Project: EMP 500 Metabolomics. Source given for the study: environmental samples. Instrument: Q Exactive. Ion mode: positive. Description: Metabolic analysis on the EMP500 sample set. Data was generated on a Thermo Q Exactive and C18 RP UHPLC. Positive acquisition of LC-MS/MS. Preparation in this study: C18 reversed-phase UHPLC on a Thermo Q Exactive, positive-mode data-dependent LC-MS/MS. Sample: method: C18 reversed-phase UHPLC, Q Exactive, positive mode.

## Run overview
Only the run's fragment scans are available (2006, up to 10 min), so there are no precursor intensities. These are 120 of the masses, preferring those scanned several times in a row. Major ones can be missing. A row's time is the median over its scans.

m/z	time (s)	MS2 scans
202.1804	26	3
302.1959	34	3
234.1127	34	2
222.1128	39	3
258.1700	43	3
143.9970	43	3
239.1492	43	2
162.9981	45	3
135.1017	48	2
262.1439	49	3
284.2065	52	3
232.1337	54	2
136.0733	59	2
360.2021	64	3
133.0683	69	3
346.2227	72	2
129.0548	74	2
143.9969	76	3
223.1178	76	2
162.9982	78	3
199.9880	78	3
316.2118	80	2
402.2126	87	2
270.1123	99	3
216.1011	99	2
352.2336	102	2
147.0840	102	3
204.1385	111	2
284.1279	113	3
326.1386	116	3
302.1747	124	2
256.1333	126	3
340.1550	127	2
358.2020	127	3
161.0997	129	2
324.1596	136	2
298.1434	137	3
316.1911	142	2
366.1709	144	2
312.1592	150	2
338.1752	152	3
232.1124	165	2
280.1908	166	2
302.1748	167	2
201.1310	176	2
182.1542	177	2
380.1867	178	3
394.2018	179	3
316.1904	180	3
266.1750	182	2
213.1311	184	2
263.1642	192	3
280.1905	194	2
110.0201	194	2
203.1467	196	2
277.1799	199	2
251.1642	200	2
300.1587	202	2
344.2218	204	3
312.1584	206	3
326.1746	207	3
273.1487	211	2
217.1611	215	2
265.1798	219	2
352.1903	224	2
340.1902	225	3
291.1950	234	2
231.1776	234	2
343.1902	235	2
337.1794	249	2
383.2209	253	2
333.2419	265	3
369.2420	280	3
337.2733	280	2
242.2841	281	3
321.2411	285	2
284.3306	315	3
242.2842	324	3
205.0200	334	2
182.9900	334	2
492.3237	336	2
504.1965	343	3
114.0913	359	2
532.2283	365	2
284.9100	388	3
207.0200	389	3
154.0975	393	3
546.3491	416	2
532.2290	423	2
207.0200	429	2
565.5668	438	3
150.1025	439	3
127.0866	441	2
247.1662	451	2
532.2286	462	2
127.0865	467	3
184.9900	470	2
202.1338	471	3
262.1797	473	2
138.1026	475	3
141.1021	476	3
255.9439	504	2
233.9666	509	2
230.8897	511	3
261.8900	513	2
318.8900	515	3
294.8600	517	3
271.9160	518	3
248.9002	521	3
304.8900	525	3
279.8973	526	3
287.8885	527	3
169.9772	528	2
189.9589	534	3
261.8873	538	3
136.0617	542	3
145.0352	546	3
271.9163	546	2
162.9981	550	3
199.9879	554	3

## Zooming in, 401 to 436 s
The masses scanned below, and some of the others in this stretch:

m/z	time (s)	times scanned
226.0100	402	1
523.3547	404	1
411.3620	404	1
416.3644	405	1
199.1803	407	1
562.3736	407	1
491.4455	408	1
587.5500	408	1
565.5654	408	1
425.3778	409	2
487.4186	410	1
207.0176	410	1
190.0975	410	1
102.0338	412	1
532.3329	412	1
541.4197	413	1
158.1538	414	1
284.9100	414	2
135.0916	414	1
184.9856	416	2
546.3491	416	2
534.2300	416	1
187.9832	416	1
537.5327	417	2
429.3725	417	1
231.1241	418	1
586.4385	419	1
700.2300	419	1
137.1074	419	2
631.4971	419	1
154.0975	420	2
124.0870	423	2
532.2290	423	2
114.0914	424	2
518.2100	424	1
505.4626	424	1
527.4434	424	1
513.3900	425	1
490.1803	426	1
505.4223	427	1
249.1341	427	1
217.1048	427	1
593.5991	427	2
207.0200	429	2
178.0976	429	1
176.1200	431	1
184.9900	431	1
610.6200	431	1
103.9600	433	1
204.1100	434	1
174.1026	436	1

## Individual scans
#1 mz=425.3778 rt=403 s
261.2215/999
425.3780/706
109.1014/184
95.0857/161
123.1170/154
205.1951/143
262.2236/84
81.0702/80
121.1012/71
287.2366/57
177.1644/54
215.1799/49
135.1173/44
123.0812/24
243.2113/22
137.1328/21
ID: Ion formula C30H49O+; adduct and structure open. (p = 0.99).
Peaks:
- 81.0702 C6H9+
- 95.0857 C7H11+
- 109.1014 C8H13+
- 121.1012 C9H13+
- 123.1170 C9H15+
- 135.1173 C10H15+
- 177.1644 C13H21+
- 205.1951 C15H25+
- 215.1799 C16H23+
- 261.2215 C18H29O+
- 287.2366 C20H31O+
- 425.3780 C30H49O+ precursor

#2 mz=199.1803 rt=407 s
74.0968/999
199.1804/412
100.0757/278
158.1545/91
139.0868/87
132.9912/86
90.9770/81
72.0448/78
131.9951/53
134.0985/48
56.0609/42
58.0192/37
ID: C11H23N2O+; most likely C11H22N2O as [M+H]+. No structure assigned. (p = 0.82).
Possible structures for C11H22N2O [M+H]+ (probability):
- 3-cyclohexyl-1,1-diethylurea, CCN(CC)C(=O)NC1CCCCC1 (36%)
- none of these (64%)
Peaks:
- 72.0448 C3H6NO+
- 74.0968 C4H12N+
- 100.0757 C5H10NO+ (loss of C6H13N)
- 158.1545 C9H20NO+ (loss of C2H3N)
- 199.1804 C11H23N2O+ precursor

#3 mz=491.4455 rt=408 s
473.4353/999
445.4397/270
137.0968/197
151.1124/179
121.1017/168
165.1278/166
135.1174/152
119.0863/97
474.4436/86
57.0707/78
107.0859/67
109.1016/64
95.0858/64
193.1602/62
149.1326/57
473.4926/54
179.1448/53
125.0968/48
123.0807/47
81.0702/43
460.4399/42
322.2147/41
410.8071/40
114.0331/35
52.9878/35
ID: Tentative composition C32H59O3+. (p = 0.81).
Peaks:
- 57.0707 C4H9+
- 81.0702 C6H9+
- 95.0858 C7H11+
- 107.0859 C8H11+
- 109.1016 C8H13+
- 119.0863 C9H11+
- 121.1017 C9H13+
- 123.0807 C8H11O+
- 125.0968 C8H13O+
- 135.1174 C10H15+
- 137.0968 C9H13O+
- 149.1326 C11H17+
- 151.1124 C10H15O+
- 165.1278 C11H17O+
- 445.4397 C31H57O+ (loss of CH2O2)
- 473.4353 C32H57O2+ (loss of H2O)

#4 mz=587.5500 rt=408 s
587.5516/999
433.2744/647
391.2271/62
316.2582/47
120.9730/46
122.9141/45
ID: Ion formula C36H72N2NaO2+; adduct and structure open. Another ion of the same compound would help confirm this.

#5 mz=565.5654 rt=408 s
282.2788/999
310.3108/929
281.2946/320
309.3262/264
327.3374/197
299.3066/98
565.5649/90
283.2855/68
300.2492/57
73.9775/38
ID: Likely N-[2-(hexadecanoylamino)ethyl]octadecanamide, CCCCCCCCCCCCCCCCCC(=O)NCCNC(=O)CCCCCCCCCCCCCCC or a close isomer (C36H72N2O2, [M+H]+). (p = 0.73). Likely class: Fatty Acyls.
Peaks:
- 281.2946 C18H37N2+
- 282.2788 C18H36NO+
- 299.3066 C18H39N2O+
- 309.3262 C20H41N2+
- 310.3108 C20H40NO+
- 327.3374 C20H43N2O+
- 565.5649 C36H73N2O2+ precursor

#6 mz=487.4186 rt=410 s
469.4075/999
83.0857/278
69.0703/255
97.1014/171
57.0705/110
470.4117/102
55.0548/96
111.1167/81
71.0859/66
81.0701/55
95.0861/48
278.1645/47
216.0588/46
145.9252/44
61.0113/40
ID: Precursor loses H2O to 469.4075. Low-mass fragments fit 111.1167 C8H15+, 97.1014 C7H13+, 83.0857 C6H11+, 81.0701 C6H9+, 71.0859 C5H11+, 69.0703 C5H9+, 57.0705 C4H9+, 55.0548 C4H7+. Formula candidates: C29H59O3S+ 0.46. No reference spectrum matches.

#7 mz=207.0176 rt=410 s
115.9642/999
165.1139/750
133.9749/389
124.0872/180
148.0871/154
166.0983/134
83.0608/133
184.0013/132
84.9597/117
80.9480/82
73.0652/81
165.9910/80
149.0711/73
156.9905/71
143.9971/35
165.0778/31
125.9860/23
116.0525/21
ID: Reads as inorganic or metal-containing ion. A better scan would help confirm this. (p = 0.78)

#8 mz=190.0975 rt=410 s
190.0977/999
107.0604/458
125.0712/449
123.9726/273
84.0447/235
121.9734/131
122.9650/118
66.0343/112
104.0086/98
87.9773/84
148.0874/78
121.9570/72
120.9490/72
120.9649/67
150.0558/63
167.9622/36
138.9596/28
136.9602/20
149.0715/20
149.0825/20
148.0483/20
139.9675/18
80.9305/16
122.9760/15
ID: C10H12N3O+; most likely C10H11N3O as [M+H]+. No structure assigned. (p = 0.91).
Possible structures for C10H11N3O [M+H]+ (probability):
- Cc1cc(C)n2c(=O)cc(C)nc2n1 (in silico) (20%)
- none of these (80%)
Peaks:
- 66.0343 C4H4N+
- 84.0447 C4H6NO+
- 107.0604 C6H7N2+ (loss of C4H5NO)
- 125.0712 C6H9N2O+ (loss of C4H3N)
- 148.0874 C8H10N3+ (loss of C2H2O)
- 149.0715 C8H9N2O+ (loss of C2H3N)
- 190.0977 C10H12N3O+ precursor

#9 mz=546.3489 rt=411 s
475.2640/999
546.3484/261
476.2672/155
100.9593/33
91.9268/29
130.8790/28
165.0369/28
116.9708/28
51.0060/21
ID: Tentative composition C24H52NO12+. Another ion of the same compound would help confirm this. (p = 0.52)

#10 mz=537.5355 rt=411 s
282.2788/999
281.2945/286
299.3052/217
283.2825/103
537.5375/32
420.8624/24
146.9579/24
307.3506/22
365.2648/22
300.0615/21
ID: [M+H]+ of C34H68N2O2; a weak lead is N-[2-(hexadecanoylamino)ethyl]hexadecanamide, CCCCCCCCCCCCCCCC(=O)NCCNC(=O)CCCCCCCCCCCCCCC or something close to it. (p = 0.68).
Peaks:
- 281.2945 C18H37N2+
- 282.2788 C18H36NO+
- 299.3052 C18H39N2O+
- 537.5375 C34H69N2O2+ precursor

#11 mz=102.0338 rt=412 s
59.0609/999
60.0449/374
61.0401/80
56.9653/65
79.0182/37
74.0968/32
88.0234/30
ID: Formula: undetermined. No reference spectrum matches.

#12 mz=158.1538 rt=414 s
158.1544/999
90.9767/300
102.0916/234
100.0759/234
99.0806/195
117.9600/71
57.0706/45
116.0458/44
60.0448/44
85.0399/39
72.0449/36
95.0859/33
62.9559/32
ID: C9H20NO+; most likely C9H19NO as [M+H]+. No structure assigned. (p = 0.88).
Peaks:
- 57.0706 C4H9+
- 60.0448 C2H6NO+ (loss of C7H14)
- 72.0449 C3H6NO+ (loss of C6H14)
- 95.0859 C7H11+
- 99.0806 C6H11O+ (loss of C3H9N)
- 100.0759 C5H10NO+ (loss of C4H10)
- 102.0916 C5H12NO+ (loss of C4H8)
- 158.1544 C9H20NO+ precursor

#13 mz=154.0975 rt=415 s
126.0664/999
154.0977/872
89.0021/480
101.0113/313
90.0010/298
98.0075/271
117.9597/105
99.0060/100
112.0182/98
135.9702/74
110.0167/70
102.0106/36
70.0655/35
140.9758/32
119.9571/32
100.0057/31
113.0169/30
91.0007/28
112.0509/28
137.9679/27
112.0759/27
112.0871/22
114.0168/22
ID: C7H12N3O+; most likely C7H11N3O as [M+H]+. No structure assigned.

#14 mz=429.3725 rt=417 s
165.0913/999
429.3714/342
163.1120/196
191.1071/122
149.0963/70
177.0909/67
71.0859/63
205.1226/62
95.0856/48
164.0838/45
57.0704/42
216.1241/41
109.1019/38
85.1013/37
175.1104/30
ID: Ion formula C29H49O2+; adduct and structure open. (p = 0.98). Likely class: Prenol lipids.
Possible structures for C29H48O2 [M+H]+ (probability):
- Cc1c(C)c2c(c(C)c1O)CCC(C)(C=CCC(C)CCCC(C)CCCC(C)C)O2 (26%)
- none of these (74%)
Peaks:
- 57.0704 C4H9+
- 71.0859 C5H11+
- 95.0856 C7H11+
- 149.0963 C10H13O+
- 163.1120 C11H15O+
- 165.0913 C10H13O2+
- 177.0909 C11H13O2+
- 191.1071 C12H15O2+
- 205.1226 C13H17O2+
- 429.3714 C29H49O2+ precursor

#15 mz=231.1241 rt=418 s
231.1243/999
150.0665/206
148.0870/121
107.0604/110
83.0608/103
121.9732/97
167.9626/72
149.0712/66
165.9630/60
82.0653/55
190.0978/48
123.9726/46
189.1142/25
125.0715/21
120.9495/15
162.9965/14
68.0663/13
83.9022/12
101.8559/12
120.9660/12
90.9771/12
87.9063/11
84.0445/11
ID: C12H15N4O+; most likely C12H14N4O as [M+H]+. No structure assigned. (p = 0.95).
Possible structures for C12H14N4O [M+H]+ (probability):
- Cc1cc(-n2c(C)nc(C)cc2=O)nc(C)n1 (in silico) (6%)
- Cc1cc(N2N=C(C3CC3)CC2=O)nc(C)n1 (4%)
- none of these (90%)
Peaks:
- 82.0653 C5H8N+
- 83.0608 C4H7N2+
- 84.0445 C4H6NO+
- 107.0604 C6H7N2+
- 125.0715 C6H9N2O+
- 148.0870 C8H10N3+ (loss of C4H5NO)
- 149.0712 C8H9N2O+ (loss of C4H6N2)
- 150.0665 C7H8N3O+ (loss of C5H7N)
- 189.1142 C10H13N4+ (loss of C2H2O)
- 190.0978 C10H12N3O+ (loss of C2H3N)
- 231.1243 C12H15N4O+ precursor

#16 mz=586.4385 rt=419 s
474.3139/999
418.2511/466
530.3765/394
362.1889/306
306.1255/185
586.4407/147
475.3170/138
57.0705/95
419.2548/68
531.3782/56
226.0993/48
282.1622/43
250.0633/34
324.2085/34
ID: C36H61NO3P+; most likely C36H60NO3P as [M+H]+. No structure assigned. (p = 0.83).
Possible structures for C36H60NO3P [M+H]+ (probability):
- CCCCN(CCCC)P(=O)(Oc1ccc(C(C)(C)C)cc1C(C)(C)C)Oc1ccc(C(C)(C)C)cc1C(C)(C)C (in silico) (11%)
- CC(C)(C)c1cc(C(C)(C)C)c(OP(N)(=O)Oc2c(C(C)(C)C)cc(C(C)(C)C)cc2C(C)(C)C)c(C(C)(C)C)c1 (in silico) (3%)
- none of these (86%)
Peaks:
- 57.0705 C4H9+
- 306.1255 C16H21NO3P+
- 362.1889 C20H29NO3P+
- 418.2511 C24H37NO3P+
- 474.3139 C28H45NO3P+
- 530.3765 C32H53NO3P+ (loss of C4H8)
- 586.4407 C36H61NO3P+ precursor

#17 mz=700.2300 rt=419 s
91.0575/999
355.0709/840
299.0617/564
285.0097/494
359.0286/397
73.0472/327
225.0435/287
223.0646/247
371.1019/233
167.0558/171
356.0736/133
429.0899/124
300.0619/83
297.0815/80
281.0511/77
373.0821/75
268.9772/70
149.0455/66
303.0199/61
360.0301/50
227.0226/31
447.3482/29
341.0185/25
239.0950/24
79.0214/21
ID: Reads as siloxane background ion. (p = 0.95)

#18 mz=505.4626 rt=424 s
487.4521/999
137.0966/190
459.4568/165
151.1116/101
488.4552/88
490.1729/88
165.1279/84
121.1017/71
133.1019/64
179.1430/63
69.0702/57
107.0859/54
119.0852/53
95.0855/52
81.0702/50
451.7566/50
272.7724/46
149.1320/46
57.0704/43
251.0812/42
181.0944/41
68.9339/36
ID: Tentative composition C33H61O3+. (p = 0.78).
Peaks:
- 57.0704 C4H9+
- 69.0702 C5H9+
- 81.0702 C6H9+
- 95.0855 C7H11+
- 107.0859 C8H11+
- 119.0852 C9H11+
- 121.1017 C9H13+
- 133.1019 C10H13+
- 137.0966 C9H13O+
- 149.1320 C11H17+
- 151.1116 C10H15O+
- 165.1279 C11H17O+
- 179.1430 C12H19O+
- 459.4568 C32H59O+ (loss of CH2O2)
- 487.4521 C33H59O2+ (loss of H2O)

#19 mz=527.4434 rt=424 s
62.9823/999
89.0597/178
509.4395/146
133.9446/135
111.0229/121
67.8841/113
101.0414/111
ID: Tentative composition C33H60NaO3+. Another ion of the same compound would help confirm this.

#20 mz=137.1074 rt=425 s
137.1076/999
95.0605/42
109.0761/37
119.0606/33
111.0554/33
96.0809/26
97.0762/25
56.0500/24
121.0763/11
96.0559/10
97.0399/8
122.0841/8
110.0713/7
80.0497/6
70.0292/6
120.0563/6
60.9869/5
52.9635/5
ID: Ion formula C8H13N2+; adduct and structure open. (p = 1.00).
Peaks:
- 56.0500 C3H6N+ (loss of C5H7N)
- 80.0497 C5H6N+ (loss of C3H7N)
- 95.0605 C5H7N2+ (loss of C3H6)
- 96.0809 C6H10N+ (loss of C2H3N)
- 97.0762 C5H9N2+ (loss of C3H4)
- 109.0761 C6H9N2+ (loss of C2H4)
- 121.0763 C7H9N2+ (loss of CH4)
- 122.0841 C7H10N2+•
- 137.1076 C8H13N2+ precursor

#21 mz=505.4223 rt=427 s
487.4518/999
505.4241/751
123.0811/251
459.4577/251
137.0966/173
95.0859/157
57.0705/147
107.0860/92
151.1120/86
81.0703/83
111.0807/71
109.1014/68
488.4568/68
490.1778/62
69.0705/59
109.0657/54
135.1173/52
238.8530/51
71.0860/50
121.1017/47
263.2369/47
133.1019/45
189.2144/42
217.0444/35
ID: Low-mass fragments fit 137.0966 C9H13O+, 135.1173 C10H15+, 123.0811 C8H11O+, 109.1014 C8H13+, 109.0657 C7H9O+, 107.0860 C8H11+, 95.0859 C7H11+, 81.0703 C6H9+, 71.0860 C5H11+, 69.0705 C5H9+, 57.0705 C4H9+. Formula: undetermined. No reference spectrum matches.

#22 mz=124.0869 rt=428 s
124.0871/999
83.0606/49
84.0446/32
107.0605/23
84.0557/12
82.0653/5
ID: Ion formula C6H10N3+; adduct and structure open. (p = 1.00).
Peaks:
- 82.0653 C5H8N+ (loss of CH2N2)
- 83.0606 C4H7N2+ (loss of C2H3N)
- 84.0557 C3H6N3+ (loss of C3H4)
- 107.0605 C6H7N2+ (loss of NH3)
- 124.0871 C6H10N3+ precursor

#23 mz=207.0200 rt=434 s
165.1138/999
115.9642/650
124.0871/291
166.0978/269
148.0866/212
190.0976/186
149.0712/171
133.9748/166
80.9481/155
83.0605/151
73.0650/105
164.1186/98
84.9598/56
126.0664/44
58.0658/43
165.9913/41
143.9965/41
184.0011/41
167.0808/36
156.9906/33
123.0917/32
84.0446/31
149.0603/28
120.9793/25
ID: Formula: undetermined. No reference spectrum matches.

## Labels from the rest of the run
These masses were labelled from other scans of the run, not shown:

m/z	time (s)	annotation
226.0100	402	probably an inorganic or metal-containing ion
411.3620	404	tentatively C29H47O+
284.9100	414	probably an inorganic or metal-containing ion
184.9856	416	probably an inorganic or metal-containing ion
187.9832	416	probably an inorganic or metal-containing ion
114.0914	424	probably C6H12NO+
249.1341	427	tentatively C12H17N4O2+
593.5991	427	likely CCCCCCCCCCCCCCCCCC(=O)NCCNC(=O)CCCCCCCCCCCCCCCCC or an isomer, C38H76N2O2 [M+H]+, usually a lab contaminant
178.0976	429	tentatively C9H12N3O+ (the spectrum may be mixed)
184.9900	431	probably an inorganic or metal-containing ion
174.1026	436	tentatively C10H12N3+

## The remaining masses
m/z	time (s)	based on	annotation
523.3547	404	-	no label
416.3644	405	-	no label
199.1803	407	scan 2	probably C11H22N2O [M+H]+
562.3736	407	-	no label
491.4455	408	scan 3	tentatively C32H59O3+
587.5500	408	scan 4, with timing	probably [M+Na]+ of the molecule that gives 565.5654 (likely N-[2-(hexadecanoylamino)ethyl]octadecanamide or an isomer), usually a lab contaminant
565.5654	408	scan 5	likely N-[2-(hexadecanoylamino)ethyl]octadecanamide or an isomer, C36H72N2O2 [M+H]+, usually a lab contaminant
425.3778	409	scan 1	C30H49O+
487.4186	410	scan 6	no label
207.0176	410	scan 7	probably an inorganic or metal-containing ion
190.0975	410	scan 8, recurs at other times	probably C10H11N3O [M+H]+ (perhaps background, or a peak's tail)
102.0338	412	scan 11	no label
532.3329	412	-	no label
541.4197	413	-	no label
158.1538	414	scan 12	probably C9H19NO [M+H]+
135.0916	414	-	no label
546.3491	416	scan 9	tentatively C24H52NO12+
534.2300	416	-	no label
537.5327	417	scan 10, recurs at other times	tentatively N-[2-(hexadecanoylamino)ethyl]hexadecanamide or an isomer, C34H68N2O2 [M+H]+, usually a lab contaminant (perhaps background, or a peak's tail)
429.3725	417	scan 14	C29H49O2+
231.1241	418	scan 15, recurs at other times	probably C12H14N4O [M+H]+ (perhaps background, or a peak's tail)
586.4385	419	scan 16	probably C36H60NO3P [M+H]+
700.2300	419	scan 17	probably a siloxane background ion
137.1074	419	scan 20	C8H13N2+
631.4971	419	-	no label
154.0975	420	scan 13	probably C7H11N3O [M+H]+
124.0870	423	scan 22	C6H10N3+
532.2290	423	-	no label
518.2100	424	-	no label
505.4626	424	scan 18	tentatively C33H61O3+
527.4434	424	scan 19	tentatively C33H60NaO3+
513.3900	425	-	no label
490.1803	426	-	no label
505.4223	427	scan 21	no label
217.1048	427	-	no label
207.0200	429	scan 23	no label
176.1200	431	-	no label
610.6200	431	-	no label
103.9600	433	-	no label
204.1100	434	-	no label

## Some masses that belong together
- At 408 s, 2 masses probably come from one molecule, likely N-[2-(hexadecanoylamino)ethyl]octadecanamide or an isomer (C36H72N2O2), usually a lab contaminant: 565.5654 [M+H]+ and 587.5500 [M+Na]+.